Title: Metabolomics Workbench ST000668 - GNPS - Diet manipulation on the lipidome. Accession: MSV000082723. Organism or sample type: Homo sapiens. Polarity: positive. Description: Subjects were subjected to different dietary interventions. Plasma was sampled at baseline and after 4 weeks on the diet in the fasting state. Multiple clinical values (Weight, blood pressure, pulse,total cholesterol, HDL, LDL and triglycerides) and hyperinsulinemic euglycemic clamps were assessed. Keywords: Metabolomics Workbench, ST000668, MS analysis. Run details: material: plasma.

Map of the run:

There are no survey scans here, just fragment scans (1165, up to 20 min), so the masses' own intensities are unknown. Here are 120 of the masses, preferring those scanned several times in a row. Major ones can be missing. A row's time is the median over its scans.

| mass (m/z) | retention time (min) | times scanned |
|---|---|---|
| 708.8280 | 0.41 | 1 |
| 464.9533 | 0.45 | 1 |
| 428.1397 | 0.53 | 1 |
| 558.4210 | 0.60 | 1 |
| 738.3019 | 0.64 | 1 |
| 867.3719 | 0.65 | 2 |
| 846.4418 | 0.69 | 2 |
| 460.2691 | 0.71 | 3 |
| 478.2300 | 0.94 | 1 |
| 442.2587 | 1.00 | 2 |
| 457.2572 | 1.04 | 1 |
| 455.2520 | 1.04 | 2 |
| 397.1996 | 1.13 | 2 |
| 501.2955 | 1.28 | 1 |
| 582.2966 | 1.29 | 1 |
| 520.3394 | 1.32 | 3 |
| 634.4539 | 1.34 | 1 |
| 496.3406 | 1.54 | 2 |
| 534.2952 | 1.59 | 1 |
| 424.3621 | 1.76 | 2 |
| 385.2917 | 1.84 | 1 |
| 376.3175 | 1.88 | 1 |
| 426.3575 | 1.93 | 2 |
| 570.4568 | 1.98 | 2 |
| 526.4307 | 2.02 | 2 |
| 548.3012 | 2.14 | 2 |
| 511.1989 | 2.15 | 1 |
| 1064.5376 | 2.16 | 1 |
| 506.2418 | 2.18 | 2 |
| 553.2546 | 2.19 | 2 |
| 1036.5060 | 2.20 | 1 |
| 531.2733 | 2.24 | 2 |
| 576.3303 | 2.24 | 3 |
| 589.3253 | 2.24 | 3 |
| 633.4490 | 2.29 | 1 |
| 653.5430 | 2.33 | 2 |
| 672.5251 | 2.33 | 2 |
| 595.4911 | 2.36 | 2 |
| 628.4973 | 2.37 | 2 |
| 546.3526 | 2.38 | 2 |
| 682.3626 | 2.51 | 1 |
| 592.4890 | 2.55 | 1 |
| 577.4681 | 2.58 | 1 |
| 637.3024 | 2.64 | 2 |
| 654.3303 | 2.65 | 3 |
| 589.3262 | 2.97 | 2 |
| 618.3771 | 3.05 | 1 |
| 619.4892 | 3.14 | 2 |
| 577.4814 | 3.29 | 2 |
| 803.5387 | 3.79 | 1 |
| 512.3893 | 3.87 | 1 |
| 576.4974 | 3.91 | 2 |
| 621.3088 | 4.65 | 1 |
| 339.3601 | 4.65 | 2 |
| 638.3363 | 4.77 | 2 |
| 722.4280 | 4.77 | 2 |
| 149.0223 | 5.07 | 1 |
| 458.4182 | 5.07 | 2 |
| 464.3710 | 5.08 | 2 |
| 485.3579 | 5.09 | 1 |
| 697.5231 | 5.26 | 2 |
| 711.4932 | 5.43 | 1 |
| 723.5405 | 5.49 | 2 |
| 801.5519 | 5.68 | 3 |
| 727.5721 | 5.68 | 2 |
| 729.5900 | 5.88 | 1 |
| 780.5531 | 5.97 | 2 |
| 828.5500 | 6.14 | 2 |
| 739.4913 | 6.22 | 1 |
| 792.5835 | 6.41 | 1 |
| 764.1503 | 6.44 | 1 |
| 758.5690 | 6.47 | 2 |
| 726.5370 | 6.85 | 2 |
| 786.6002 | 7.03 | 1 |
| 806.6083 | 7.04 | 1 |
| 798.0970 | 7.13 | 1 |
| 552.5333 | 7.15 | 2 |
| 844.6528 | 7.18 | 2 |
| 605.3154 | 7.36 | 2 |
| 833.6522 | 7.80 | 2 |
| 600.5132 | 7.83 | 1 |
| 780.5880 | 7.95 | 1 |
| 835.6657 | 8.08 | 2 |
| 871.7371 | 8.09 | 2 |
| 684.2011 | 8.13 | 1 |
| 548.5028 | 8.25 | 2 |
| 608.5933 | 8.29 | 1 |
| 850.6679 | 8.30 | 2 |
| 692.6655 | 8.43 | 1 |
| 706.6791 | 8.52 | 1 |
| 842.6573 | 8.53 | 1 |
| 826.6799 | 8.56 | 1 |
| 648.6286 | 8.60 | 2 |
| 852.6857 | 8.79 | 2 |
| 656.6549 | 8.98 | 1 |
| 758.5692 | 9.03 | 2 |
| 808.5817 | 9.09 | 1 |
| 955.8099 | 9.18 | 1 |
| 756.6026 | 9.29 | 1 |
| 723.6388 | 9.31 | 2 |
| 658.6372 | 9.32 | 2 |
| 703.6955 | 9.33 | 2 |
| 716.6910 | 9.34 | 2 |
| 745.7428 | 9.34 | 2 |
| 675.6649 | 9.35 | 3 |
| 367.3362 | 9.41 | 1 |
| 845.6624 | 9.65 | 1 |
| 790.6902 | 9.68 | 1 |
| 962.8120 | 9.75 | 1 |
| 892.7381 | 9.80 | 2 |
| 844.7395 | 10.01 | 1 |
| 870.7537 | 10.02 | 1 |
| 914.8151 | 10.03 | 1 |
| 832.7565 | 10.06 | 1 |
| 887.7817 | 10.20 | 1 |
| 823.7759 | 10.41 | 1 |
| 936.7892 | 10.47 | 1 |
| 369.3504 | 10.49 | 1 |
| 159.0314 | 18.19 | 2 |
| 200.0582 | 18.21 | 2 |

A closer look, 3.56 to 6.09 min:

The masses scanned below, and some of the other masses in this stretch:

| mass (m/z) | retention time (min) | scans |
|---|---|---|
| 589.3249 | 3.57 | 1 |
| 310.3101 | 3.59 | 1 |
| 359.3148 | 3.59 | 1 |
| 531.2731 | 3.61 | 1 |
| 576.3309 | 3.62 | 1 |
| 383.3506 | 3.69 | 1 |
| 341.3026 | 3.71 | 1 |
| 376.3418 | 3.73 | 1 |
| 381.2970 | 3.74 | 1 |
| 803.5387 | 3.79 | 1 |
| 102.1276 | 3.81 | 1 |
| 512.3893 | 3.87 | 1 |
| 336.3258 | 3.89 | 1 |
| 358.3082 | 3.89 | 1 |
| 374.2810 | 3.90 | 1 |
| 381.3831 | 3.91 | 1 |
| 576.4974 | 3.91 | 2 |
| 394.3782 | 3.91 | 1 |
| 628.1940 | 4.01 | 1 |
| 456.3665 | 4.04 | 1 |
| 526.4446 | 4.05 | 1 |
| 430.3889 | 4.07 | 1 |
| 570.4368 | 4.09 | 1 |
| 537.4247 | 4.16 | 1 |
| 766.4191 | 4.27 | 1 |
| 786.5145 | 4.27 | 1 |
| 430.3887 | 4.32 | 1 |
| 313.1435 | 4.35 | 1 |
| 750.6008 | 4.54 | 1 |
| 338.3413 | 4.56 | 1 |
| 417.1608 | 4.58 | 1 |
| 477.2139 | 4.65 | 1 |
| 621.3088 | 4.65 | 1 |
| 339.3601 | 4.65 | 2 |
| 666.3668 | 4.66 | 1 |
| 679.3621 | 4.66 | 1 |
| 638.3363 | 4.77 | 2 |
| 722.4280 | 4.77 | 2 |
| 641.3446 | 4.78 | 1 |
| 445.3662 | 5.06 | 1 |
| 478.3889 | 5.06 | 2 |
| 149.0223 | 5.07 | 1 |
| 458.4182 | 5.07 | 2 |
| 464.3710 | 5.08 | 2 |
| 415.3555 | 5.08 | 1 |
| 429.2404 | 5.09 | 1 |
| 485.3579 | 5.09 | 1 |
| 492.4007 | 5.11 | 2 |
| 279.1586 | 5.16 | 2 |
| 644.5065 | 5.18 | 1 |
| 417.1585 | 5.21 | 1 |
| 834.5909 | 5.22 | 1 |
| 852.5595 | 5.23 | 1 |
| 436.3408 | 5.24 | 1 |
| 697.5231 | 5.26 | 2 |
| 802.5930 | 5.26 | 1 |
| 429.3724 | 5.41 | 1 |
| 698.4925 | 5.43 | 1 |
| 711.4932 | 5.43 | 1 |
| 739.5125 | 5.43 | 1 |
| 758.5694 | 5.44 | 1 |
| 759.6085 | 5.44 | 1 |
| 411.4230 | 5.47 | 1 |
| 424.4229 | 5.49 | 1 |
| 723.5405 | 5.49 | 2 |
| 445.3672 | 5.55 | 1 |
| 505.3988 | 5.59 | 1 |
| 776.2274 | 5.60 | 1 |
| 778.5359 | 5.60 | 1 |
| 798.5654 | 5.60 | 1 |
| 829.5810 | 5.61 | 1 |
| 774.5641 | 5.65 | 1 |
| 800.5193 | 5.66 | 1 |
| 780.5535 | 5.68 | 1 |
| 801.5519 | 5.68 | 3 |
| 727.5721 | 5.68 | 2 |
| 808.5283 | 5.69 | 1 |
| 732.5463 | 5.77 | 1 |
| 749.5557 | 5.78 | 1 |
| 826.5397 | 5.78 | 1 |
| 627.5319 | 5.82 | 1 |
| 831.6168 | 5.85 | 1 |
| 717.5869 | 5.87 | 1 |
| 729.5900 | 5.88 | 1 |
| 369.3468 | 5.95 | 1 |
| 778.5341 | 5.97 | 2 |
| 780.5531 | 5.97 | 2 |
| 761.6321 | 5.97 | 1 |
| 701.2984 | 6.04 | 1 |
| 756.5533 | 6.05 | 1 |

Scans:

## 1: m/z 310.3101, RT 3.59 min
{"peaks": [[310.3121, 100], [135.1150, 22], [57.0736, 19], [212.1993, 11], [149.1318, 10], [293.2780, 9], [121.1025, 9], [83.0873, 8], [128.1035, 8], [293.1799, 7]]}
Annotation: Tentative composition C20H40NO+. A better scan would help confirm this.

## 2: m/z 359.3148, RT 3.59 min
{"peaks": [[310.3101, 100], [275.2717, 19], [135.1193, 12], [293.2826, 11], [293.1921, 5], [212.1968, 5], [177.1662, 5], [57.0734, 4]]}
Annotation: The ion is C21H43O4+. A better scan would help confirm this.

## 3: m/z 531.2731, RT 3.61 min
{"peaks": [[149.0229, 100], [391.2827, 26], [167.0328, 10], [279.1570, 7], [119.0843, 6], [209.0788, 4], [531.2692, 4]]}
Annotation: Assigned ions: 167.0328 C8H7O4+, 149.0229 C8H5O3+. Tentatively Glycerol phenylbutyrate, O=C(CCCc1ccccc1)OCC(COC(=O)CCCc1ccccc1)OC(=O)CCCc1ccccc1 (C33H38O6, [M+H]+). (p = 0.51)

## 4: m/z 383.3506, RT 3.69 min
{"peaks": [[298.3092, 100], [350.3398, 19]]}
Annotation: Tentative composition C24H47O3+. A better scan would help confirm this. Some main peaks are unassigned, so the spectrum may be mixed.

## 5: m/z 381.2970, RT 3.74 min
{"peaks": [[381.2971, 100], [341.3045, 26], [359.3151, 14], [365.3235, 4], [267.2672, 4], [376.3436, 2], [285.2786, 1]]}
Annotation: Likely the lipid MG 18:0 (C21H42O4, [M+Na]+). Another ion of the same compound would help confirm this. (p = 0.70)

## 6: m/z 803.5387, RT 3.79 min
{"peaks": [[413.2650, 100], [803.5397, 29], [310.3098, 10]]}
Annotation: Tentative composition C48H76NaO8+. A better scan would help confirm this. (p = 0.69)

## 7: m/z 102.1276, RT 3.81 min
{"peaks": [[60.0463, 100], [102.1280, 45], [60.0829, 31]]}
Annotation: Tentative composition C6H16N+. Some main peaks are unassigned, so the spectrum may be mixed.

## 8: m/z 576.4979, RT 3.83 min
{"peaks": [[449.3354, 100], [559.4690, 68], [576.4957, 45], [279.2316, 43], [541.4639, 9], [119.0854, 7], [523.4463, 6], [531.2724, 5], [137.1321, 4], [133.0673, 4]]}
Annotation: Neutral losses: NH3 to 559.4690. Likely formula C36H62O4 ([M+NH4]+, ion C36H66NO4+). A better scan would help confirm this. (p = 0.72)

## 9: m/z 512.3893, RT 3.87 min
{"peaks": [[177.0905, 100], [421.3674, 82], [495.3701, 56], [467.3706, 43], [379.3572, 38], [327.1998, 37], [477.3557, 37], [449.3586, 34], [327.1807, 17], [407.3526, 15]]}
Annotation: Peaks explained: 495.3701 C29H51O6+, 421.3674 C27H49O3+, 177.0905 C11H13O2+. Likely formula C29H50O6 ([M+NH4]+, ion C29H54NO6+). (p = 0.86)

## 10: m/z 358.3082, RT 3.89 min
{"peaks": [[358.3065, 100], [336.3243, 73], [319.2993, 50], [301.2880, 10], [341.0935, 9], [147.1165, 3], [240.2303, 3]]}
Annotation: Tentative composition C22H41NNaO+. Another ion of the same compound would help confirm this.

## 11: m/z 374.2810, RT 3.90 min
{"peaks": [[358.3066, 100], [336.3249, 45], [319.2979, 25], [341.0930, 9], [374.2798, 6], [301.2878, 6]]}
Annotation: Tentative composition C22H41KNO+. Another ion of the same compound would help confirm this. Some main peaks are unassigned, so the spectrum may be mixed.

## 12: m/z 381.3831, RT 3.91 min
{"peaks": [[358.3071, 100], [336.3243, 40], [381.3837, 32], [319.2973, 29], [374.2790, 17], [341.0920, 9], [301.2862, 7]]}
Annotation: Neutral losses: C2H7N to 336.3243. The ion is C24H49N2O+. A better scan would help confirm this.

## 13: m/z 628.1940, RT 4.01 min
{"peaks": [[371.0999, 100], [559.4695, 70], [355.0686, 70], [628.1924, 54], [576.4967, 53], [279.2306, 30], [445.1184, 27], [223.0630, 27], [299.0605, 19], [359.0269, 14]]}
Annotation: Reads as siloxane background ion. A better scan would help confirm this. (p = 0.93)

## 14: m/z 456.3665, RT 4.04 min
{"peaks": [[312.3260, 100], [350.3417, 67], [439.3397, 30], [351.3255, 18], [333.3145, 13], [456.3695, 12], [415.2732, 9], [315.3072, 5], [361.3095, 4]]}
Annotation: Fragment formulas: 350.3417 C23H44NO+, 312.3260 C20H42NO+. Tentative composition C26H50NO5+. (p = 0.85)

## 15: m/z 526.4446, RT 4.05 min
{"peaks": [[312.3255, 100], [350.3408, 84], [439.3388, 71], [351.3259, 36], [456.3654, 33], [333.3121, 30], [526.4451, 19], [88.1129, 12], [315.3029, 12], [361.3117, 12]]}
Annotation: Candidate ion formulas, none certain: C31H60NO5+, score 0.67. Under C31H60NO5+: assigned ions: 439.3388 C26H47O5+, 350.3408 C23H44NO+, 312.3255 C20H42NO+.

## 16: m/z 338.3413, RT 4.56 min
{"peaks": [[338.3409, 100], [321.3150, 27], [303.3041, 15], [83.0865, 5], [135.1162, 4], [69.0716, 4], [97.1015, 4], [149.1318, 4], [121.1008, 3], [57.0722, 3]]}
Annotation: Fragment formulas: 321.3150 C22H41O+, 303.3041 C22H39+. The ion is C22H44NO+. (p = 1.00) Class: Fatty Acyls.

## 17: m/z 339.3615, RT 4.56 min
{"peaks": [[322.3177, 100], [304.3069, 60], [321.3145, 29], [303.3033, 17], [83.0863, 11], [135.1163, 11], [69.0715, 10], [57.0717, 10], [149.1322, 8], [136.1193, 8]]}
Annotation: Low-mass fragments fit 135.1163 C10H15+, 83.0863 C6H11+.

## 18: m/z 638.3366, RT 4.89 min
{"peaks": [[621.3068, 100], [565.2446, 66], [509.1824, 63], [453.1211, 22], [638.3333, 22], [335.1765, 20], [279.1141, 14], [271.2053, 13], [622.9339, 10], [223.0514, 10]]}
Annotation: Fragments: 621.3068 C33H51O7P2+, 565.2446 C29H43O7P2+, 509.1824 C25H35O7P2+, 453.1211 C21H27O7P2+. Tentative composition C33H54NO7P2+. (p = 0.59).
Chance of each structure for C33H50O7P2 [M+NH4]+:
  CC(C)(C)c1ccc(OP2OCC3(CO2)COP(=O)(Oc2ccc(C(C)(C)C)cc2C(C)(C)C)OC3)c(C(C)(C)C)c1 0.39
  none of these 0.61

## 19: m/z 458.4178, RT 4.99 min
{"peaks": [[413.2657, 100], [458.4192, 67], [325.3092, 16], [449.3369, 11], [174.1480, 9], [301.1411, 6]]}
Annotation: Assigned product ions: 325.3092 C21H41O2+, 174.1480 C9H20NO2+. Tentative composition C27H56NO4+. Some main peaks are unassigned, so the spectrum may be mixed.

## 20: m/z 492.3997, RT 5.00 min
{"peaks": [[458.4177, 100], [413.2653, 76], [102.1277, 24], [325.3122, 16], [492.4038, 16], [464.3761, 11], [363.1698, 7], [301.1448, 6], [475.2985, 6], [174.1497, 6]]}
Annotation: Low-mass fragments fit 174.1497 C9H20NO2+, 102.1277 C6H16N+.

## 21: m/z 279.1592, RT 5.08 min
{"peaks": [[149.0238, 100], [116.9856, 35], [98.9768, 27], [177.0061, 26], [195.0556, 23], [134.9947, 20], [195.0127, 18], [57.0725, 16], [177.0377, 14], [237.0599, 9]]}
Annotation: Likely formula C16H22O4 ([M+H]+, ion C16H23O4+).

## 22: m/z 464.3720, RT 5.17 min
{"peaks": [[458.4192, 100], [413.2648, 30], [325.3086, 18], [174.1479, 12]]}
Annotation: Tentative composition C28H50NO4+. A better scan would help confirm this. Some main peaks are unassigned, so the spectrum may be mixed.

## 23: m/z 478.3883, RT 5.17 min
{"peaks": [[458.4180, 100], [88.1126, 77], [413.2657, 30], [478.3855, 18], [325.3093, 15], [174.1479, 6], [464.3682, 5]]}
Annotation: Tentative composition C29H52NO4+. A better scan would help confirm this. Some main peaks are unassigned, so the spectrum may be mixed.

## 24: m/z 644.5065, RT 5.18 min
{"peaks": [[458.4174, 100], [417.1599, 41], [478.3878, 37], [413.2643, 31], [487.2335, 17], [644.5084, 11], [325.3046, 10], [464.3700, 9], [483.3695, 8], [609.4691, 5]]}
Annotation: Tentative composition C36H70NO8+. A better scan would help confirm this. (p = 0.89)

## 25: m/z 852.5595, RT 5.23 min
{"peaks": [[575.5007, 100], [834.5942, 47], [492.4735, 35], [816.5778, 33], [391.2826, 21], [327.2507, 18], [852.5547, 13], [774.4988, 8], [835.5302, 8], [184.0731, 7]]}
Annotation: Assigned ions: 575.5007 C37H67O4+, 391.2826 C24H39O4+. [M+NH4]+ of PI 34:2, C43H79O13P (rule-based lipid annotation). Only the total of carbons and double bonds is known.

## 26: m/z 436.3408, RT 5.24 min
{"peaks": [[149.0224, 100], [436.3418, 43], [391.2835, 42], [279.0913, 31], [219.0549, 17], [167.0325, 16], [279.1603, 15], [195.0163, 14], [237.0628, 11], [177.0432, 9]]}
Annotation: Neutral losses: C2H7N to 391.2835. Tentative composition C26H46NO4+. (p = 0.54).
Chance of each structure for C26H42O4 [M+NH4]+:
  Diisononyl phthalate, CC(C)CCCCCCOC(=O)c1ccccc1C(=O)OCCCCCCC(C)C 0.19
  none of these 0.81

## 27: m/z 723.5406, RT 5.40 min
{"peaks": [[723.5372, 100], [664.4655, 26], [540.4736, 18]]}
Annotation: Neutral losses: C3H9N to 664.4655. A weak lead: SM 34:2;O2, C39H77N2O6P, [M+Na]+. (p = 0.56)

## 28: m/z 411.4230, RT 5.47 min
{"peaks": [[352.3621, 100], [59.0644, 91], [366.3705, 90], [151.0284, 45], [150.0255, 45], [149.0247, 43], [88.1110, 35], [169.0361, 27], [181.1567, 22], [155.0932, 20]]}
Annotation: Low-mass fragments fit 88.1110 C5H14N+.

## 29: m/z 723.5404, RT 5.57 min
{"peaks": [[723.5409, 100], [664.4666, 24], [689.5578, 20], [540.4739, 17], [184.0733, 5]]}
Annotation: [M+Na]+ of SM 34:2;O2, C39H77N2O6P. (p = 0.97)

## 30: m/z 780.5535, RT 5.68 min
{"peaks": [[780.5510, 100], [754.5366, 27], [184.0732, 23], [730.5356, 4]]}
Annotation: Fragments: 754.5366 C42H77NO8P+, 184.0732 C5H15NO4P+. Likely formula C44H78NO8P ([M+H]+, ion C44H79NO8P+). (p = 0.95) Class: Glycerophospholipids.

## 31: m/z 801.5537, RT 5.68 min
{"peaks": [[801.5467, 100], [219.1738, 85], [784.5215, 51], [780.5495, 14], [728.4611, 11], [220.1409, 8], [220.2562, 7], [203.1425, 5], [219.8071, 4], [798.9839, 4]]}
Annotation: Tentatively Irganox 3114, CC(C)(C)c1cc(Cn2c(=O)n(Cc3cc(C(C)(C)C)c(O)c(C(C)(C)C)c3)c(=O)n(Cc3cc(C(C)(C)C)c(O)c(C(C)(C)C)c3)c2=O)cc(C(C)(C)C)c1O (C48H69N3O6, [M+NH4]+). (p = 0.65).
Chance of each structure for C48H69N3O6 [M+NH4]+:
  Irganox 3114, CC(C)(C)c1cc(Cn2c(=O)n(Cc3cc(C(C)(C)C)c(O)c(C(C)(C)C)c3)c(=O)n(Cc3cc(C(C)(C)C)c(O)c(C(C)(C)C)c3)c2=O)cc(C(C)(C)C)c1O 0.65
  none of these 0.35

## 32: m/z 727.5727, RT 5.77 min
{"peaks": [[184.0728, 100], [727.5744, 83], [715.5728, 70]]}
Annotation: Likely the lipid SM 36:3;O2 (C41H79N2O6P, [M+H]+). (p = 0.88)

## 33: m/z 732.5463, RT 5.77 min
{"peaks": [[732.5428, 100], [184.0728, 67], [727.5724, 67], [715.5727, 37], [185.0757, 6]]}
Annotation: Tentative composition C40H77NO8P+. What was isolated is the M+2 isotope of that ion.

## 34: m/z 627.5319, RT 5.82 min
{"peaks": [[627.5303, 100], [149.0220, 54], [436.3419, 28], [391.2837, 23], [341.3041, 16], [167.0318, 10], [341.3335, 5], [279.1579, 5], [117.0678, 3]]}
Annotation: Peaks explained: 391.2837 C24H39O4+, 341.3041 C21H41O3+, 279.1579 C16H23O4+. Tentative composition C41H71O4+.

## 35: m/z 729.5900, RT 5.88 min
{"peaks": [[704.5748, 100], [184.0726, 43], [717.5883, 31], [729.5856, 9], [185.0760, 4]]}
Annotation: Tentative composition C41H82N2O6P+. Some main peaks are unassigned, so the spectrum may be mixed.

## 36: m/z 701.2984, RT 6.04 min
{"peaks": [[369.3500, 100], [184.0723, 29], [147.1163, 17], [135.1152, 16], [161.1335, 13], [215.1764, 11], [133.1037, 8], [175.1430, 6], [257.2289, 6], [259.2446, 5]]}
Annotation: Low-mass fragments fit 147.1163 C11H15+.

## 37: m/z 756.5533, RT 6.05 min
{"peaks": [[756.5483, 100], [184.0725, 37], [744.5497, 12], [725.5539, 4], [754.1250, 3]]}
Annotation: PC 34:3, C42H78NO8P, [M+H]+; phosphatidylcholine by its class-specific fragments.

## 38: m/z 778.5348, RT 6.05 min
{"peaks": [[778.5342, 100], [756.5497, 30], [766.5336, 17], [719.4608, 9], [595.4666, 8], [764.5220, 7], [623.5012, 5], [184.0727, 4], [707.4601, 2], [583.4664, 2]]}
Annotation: Elutes with scan 37, and the two masses fit one molecule, C42H78NO8P, as [M+H]+ there and [M+Na]+ here. That would make the ion C42H78NNaO8P+.

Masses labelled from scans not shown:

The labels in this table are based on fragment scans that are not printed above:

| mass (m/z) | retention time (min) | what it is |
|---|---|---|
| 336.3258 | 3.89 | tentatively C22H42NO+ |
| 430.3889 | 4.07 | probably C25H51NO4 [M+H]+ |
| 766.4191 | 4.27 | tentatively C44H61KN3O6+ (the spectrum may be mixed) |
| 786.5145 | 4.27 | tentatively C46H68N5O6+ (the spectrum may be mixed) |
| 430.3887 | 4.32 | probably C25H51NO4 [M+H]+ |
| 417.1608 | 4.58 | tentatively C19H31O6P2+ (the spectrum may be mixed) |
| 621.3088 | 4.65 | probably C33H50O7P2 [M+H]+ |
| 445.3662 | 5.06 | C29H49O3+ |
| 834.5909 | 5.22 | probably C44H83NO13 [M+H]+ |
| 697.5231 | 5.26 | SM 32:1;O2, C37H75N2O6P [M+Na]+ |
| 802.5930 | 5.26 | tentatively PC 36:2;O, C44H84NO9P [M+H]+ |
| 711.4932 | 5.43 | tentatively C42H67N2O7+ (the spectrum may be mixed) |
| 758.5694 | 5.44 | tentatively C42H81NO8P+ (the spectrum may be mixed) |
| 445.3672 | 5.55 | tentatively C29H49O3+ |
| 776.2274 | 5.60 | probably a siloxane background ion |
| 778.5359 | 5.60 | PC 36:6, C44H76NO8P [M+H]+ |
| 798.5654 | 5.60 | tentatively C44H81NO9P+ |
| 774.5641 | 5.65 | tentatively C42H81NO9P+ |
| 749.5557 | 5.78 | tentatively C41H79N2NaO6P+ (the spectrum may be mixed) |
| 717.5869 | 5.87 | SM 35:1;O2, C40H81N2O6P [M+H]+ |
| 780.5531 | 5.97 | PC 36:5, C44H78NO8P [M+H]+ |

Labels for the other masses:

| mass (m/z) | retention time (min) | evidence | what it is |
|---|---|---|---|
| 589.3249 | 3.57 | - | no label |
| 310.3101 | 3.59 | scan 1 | tentatively C20H40NO+ |
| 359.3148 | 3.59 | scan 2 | probably C21H43O4+ |
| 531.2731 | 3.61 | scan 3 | tentatively Glycerol phenylbutyrate, C33H38O6 [M+H]+ |
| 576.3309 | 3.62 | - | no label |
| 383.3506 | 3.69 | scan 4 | tentatively C24H47O3+ (the spectrum may be mixed) |
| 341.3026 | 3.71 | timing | probably [M+H-H2O]+ of the molecule that gives 381.2970 (likely MG 18:0) |
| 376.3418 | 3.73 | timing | probably [M+NH4]+ of the molecule that gives 381.2970 (likely MG 18:0) |
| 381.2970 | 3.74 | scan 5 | likely MG 18:0, C21H42O4 [M+Na]+ |
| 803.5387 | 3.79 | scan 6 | tentatively C48H76NaO8+ |
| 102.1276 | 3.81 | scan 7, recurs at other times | tentatively C6H16N+ (the spectrum may be mixed) (perhaps background, or a peak's tail) |
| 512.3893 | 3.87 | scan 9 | probably C29H50O6 [M+NH4]+ |
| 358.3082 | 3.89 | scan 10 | tentatively C22H41NNaO+ |
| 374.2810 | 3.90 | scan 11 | tentatively C22H41KNO+ (the spectrum may be mixed) |
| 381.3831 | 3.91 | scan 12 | probably C24H49N2O+ |
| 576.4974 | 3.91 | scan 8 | probably C36H62O4 [M+NH4]+ |
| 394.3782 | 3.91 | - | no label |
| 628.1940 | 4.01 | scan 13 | probably a siloxane background ion |
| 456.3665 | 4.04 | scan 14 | tentatively C26H50NO5+ |
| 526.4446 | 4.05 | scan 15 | no label |
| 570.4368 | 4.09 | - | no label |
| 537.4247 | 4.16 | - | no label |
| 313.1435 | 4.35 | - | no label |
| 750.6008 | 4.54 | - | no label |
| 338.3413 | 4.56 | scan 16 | C22H44NO+ |
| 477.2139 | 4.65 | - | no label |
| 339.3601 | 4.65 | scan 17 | no label |
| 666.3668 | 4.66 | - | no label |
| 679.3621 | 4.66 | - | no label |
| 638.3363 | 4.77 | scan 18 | tentatively C33H54NO7P2+ |
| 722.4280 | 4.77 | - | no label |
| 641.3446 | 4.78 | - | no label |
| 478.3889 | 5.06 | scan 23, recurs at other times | tentatively C29H52NO4+ (the spectrum may be mixed) (perhaps background, or a peak's tail) |
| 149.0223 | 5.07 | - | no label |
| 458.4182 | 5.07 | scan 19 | tentatively C27H56NO4+ (the spectrum may be mixed) |
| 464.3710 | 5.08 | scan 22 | tentatively C28H50NO4+ (the spectrum may be mixed) |
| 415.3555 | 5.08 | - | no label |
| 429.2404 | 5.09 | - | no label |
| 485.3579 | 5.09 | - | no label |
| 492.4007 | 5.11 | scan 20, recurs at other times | no label (perhaps background, or a peak's tail) |
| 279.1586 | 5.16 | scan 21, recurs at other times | probably C16H22O4 [M+H]+ (perhaps background, or a peak's tail) |
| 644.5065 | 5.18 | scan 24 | tentatively C36H70NO8+ |
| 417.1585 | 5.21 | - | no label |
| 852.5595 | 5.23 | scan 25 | PI 34:2, C43H79O13P [M+NH4]+ |
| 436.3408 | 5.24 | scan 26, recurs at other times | tentatively C26H46NO4+ (perhaps background, or a peak's tail) |
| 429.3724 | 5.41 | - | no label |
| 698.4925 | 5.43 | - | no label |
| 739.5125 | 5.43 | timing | probably [M+K]+ of the molecule that gives 723.5405 (SM 34:2;O2) |
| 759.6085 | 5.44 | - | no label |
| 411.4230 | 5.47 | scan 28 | no label |
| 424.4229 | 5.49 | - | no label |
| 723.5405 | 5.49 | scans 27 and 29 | SM 34:2;O2, C39H77N2O6P [M+Na]+ |
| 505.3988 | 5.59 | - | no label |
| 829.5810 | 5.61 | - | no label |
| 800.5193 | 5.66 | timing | probably [M+Na]+ of the molecule that gives 778.5359 (PC 36:6) |
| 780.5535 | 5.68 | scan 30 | probably C44H78NO8P [M+H]+ |
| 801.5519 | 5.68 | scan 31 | tentatively Irganox 3114, C48H69N3O6 [M+NH4]+, usually a lab contaminant |
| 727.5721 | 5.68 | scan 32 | likely SM 36:3;O2, C41H79N2O6P [M+H]+ |
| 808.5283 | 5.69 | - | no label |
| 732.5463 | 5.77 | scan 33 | perhaps an isotope peak of C40H77NO8P+ |
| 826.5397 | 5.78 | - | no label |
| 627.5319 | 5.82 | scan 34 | tentatively C41H71O4+ |
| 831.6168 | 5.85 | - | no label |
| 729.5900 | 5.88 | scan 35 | tentatively C41H82N2O6P+ (the spectrum may be mixed) |
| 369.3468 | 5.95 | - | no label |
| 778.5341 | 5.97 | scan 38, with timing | probably [M+Na]+ of the molecule that gives 756.5533 (PC 34:3) |
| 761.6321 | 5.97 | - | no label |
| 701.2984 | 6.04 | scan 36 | no label |
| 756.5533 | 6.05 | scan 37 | PC 34:3, C42H78NO8P [M+H]+ |

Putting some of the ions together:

- At 3.74 min, 3 masses probably come from one molecule, likely MG 18:0 (C21H42O4): 381.2970 [M+Na]+, 376.3418 [M+NH4]+ and 341.3026 [M+H-H2O]+.
- At 5.49 min, 2 masses probably come from one molecule, SM 34:2;O2 (C39H77N2O6P): 723.5405 [M+Na]+ and 739.5125 [M+K]+.
- At 5.60 min, 2 masses probably come from one molecule, PC 36:6 (C44H76NO8P): 778.5359 [M+H]+ and 800.5193 [M+Na]+.
- At 6.05 min, 2 masses probably come from one molecule, PC 34:3 (C42H78NO8P): 756.5533 [M+H]+ and 778.5341 [M+Na]+.